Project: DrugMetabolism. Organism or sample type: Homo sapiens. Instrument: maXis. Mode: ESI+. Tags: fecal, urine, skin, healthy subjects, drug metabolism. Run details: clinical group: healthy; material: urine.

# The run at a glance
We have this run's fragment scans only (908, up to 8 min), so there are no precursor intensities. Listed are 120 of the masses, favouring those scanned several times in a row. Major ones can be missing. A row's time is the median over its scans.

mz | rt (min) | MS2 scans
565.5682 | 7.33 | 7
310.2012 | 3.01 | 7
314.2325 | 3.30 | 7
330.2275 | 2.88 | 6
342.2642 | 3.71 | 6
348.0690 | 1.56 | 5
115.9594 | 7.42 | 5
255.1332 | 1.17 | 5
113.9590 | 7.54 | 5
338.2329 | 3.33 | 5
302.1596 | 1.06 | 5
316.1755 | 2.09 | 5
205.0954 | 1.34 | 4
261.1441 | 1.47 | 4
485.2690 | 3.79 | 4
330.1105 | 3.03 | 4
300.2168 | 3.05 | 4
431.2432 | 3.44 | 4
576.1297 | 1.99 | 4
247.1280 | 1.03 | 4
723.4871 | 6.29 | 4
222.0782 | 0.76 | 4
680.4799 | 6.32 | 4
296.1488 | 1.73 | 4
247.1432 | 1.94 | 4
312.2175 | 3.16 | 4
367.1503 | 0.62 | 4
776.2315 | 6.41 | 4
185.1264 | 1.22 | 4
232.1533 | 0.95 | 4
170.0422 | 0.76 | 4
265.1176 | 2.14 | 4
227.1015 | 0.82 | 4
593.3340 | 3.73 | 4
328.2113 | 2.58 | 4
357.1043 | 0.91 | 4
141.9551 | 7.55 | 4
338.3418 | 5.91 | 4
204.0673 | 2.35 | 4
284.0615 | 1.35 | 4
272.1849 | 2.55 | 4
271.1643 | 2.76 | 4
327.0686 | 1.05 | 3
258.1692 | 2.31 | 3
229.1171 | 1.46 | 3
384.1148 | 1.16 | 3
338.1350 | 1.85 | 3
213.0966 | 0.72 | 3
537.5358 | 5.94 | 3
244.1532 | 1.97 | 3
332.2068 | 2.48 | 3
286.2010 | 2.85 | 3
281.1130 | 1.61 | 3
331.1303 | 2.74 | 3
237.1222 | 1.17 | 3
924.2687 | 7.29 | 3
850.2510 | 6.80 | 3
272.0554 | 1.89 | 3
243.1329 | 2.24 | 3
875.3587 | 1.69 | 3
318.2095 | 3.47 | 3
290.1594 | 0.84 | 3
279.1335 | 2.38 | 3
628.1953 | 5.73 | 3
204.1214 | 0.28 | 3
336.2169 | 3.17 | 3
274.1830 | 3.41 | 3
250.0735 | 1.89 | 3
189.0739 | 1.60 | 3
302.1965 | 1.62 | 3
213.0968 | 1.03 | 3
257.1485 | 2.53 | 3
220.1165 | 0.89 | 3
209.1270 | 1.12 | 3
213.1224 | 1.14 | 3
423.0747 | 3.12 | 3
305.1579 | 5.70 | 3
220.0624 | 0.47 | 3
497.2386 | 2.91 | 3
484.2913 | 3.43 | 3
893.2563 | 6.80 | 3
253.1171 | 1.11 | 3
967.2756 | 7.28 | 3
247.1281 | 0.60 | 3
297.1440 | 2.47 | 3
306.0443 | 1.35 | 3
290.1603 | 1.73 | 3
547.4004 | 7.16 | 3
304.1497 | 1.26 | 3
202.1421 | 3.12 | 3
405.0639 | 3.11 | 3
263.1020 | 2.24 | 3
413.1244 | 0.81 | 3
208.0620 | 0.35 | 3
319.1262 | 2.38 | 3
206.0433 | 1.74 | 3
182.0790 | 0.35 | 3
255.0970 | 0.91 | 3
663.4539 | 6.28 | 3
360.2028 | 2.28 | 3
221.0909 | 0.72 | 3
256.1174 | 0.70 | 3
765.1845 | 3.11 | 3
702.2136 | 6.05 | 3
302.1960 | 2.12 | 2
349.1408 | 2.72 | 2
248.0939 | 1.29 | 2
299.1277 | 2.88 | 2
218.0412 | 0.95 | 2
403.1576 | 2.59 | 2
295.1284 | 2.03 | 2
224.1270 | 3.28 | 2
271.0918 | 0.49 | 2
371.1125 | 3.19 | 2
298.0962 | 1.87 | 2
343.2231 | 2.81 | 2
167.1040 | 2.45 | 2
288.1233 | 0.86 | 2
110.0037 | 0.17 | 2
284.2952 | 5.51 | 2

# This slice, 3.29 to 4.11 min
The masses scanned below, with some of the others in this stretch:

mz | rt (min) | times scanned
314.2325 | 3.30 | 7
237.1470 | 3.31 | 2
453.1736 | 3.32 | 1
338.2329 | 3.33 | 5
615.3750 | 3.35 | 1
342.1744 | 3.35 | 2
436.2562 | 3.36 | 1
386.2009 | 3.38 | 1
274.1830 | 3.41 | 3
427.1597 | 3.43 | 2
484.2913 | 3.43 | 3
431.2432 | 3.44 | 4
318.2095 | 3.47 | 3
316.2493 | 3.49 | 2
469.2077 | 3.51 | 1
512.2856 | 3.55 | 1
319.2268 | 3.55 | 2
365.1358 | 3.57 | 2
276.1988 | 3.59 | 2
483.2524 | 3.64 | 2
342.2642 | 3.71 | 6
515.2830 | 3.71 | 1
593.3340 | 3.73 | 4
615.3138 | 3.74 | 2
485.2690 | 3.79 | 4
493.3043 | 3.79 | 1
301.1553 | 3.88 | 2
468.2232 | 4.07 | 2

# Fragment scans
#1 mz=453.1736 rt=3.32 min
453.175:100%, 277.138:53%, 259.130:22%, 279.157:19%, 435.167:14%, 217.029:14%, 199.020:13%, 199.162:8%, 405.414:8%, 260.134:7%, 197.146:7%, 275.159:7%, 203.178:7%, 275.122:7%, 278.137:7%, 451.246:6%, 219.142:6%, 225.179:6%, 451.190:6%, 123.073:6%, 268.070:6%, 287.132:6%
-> Ion formula probably C20H30NaO10+. Confidence 0.57.
Peak assignments:
  199.020: C6H8NaO6+
  225.179: C12H26NaO2+
  275.122: C14H20NaO4+
  275.159: C15H24NaO3+
  277.138: C14H22NaO4+
  287.132: C10H23O9+
  453.175: C20H30NaO10+ precursor

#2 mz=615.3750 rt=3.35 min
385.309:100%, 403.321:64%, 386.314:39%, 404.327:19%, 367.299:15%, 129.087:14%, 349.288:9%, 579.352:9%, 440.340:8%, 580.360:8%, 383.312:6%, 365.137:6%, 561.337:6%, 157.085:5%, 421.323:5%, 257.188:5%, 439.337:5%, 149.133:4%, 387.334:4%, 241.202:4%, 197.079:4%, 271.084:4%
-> Likely formula C32H54O11 ([M+H]+, ion C32H55O11+). Confidence 0.93. Class: Steroids and steroid derivatives.
Peak assignments:
  149.133: C11H17+
  157.085: C8H13O3+
  257.188: C18H25O+
  383.312: C23H43O4+
  385.309: C26H41O2+
  403.321: C26H43O3+
  439.337: C26H47O5+
  561.337: C32H49O8+ (loss of 3 H2O)
  579.352: C32H51O9+ (loss of 2 H2O)

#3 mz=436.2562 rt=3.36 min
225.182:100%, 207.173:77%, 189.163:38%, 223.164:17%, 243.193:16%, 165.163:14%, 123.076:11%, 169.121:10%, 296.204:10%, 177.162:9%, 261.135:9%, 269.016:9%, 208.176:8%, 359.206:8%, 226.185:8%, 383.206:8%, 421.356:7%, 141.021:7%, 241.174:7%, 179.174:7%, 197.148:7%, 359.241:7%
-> Ion formula probably C20H38NO9+. Another ion of the same compound would help confirm this. Confidence 0.62.
Peak assignments:
  165.163: C12H21+
  169.121: C10H17O2+
  177.162: C13H21+
  189.163: C14H21+
  207.173: C14H23O+
  225.182: C14H25O2+
  243.193: C14H27O3+
  296.204: C13H30NO6+
  359.206: C18H31O7+ (loss of C2H7NO2)
  359.241: C19H35O6+ (loss of CH3NO3)
  383.206: C20H31O7+ (loss of 2 H2O + NH3)

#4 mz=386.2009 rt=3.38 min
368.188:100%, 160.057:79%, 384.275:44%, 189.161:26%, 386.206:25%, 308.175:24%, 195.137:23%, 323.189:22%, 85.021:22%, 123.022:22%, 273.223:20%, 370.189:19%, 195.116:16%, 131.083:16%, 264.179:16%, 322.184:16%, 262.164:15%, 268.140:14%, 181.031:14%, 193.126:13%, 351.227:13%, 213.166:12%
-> Losses from the precursor: H2O to 368.188, CH2O2 + H2O to 322.184.

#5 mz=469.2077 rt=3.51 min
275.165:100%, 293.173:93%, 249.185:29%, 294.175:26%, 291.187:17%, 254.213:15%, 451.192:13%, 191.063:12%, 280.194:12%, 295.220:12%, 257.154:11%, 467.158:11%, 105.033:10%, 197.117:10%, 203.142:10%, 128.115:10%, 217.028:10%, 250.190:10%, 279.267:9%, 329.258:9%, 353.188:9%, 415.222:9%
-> Losses from the precursor: H2O to 451.192, C6H8O6 to 293.173.

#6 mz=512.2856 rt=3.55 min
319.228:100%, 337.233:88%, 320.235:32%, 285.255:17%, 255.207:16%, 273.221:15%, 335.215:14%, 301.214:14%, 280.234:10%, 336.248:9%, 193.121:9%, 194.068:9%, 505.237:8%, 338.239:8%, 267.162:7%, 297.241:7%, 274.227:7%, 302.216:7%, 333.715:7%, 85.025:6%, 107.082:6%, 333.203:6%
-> Ion formula probably C26H42NO9+. Confidence 0.53.
Peak assignments:
  193.121: C12H17O2+
  255.207: C19H27+
  273.221: C19H29O+
  285.255: C21H33+
  297.241: C18H33O3+
  301.214: C20H29O2+
  320.235: C23H30N+
  333.203: C20H29O4+
  337.233: C20H33O4+

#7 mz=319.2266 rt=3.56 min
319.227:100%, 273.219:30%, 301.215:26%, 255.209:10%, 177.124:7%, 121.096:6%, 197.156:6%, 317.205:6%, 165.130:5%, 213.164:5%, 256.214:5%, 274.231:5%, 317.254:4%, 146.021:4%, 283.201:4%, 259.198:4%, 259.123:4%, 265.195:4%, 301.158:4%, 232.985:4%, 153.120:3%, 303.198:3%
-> Ion formula C20H31O3+; adduct and structure open. Confidence 1.00.
Possible structures for C20H30O3 [M+H]+ (probability):
  Steviol, C=C1CC23CCC4C(C)(C(=O)O)CCCC4(C)C2CCC1(O)C3 0.36
  none of these 0.64
Peak assignments:
  213.164: C16H21+
  255.209: C19H27+ (loss of CH2O2 + H2O)
  265.195: C20H25+ (loss of 3 H2O)
  273.219: C19H29O+ (loss of CH2O2)
  283.201: C20H27O+ (loss of 2 H2O)
  301.215: C20H29O2+ (loss of H2O)
  319.227: C20H31O3+ precursor

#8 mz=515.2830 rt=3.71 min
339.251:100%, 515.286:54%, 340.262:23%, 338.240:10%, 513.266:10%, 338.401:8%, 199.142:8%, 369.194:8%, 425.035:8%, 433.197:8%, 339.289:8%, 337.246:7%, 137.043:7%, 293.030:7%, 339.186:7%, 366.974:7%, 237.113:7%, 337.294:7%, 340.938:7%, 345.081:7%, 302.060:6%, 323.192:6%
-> Tentatively dibutyl (s)-malate, CCCCOC(=O)CC(O)C(=O)OCCCC (C12H22O5, [2M+Na]+). Another ion of the same compound would help confirm this. Confidence 0.55.
Peak assignments:
  137.043: C4H9O5+
  237.113: C13H17O4+
  339.289: C21H39O3+
  345.081: C12H18NaO10+
  515.286: C24H44NaO10+ precursor

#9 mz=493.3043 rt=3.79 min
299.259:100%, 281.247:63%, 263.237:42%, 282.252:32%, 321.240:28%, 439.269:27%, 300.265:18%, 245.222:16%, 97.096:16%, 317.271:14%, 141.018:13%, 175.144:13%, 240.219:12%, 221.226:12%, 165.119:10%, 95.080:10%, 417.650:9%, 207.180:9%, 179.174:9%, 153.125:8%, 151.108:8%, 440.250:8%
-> Losses from the precursor: 3 H2O to 439.269, C6H8O6 to 317.271.

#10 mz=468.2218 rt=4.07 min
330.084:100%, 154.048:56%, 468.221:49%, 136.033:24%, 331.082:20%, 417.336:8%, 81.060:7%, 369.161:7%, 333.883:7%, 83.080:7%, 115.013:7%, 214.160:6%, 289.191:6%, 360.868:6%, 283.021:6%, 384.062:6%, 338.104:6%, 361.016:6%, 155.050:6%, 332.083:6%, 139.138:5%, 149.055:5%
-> Ion formula probably C23H34NO9+. The call may need more than this one scan.

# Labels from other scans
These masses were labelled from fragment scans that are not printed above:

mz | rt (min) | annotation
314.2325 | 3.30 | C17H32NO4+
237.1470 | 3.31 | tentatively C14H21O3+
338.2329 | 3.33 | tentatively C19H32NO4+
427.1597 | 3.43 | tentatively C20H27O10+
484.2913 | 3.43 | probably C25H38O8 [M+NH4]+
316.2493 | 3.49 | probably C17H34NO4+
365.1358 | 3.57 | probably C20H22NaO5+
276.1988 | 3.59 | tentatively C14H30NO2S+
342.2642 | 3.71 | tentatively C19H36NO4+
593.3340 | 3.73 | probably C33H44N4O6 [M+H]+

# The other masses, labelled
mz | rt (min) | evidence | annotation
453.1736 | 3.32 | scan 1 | tentatively C20H30NaO10+
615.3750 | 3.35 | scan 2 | probably C32H54O11 [M+H]+
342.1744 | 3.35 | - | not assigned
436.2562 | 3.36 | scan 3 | tentatively C20H38NO9+
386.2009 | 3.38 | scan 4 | not assigned
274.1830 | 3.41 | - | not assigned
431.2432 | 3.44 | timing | probably [M+H-2H2O]+ of the molecule that gives 484.2913 (C25H38O8)
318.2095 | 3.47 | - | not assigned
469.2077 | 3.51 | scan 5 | not assigned
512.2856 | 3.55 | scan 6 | tentatively C26H42NO9+
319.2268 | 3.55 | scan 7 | C20H31O3+
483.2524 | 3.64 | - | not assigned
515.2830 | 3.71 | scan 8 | tentatively dibutyl (s)-malate, C12H22O5 [2M+Na]+, usually a lab contaminant
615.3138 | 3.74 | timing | probably [M+Na]+ of the molecule that gives 593.3340 (C33H44N4O6)
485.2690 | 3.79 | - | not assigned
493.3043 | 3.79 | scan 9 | not assigned
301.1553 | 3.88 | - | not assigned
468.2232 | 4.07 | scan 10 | tentatively C23H34NO9+

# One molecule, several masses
- At 3.43 min, 2 masses probably come from one molecule, C25H38O8: 484.2913 [M+NH4]+ and 431.2432 [M+H-2H2O]+.
- At 3.73 min, 2 masses probably come from one molecule, C33H44N4O6: 593.3340 [M+H]+ and 615.3138 [M+Na]+.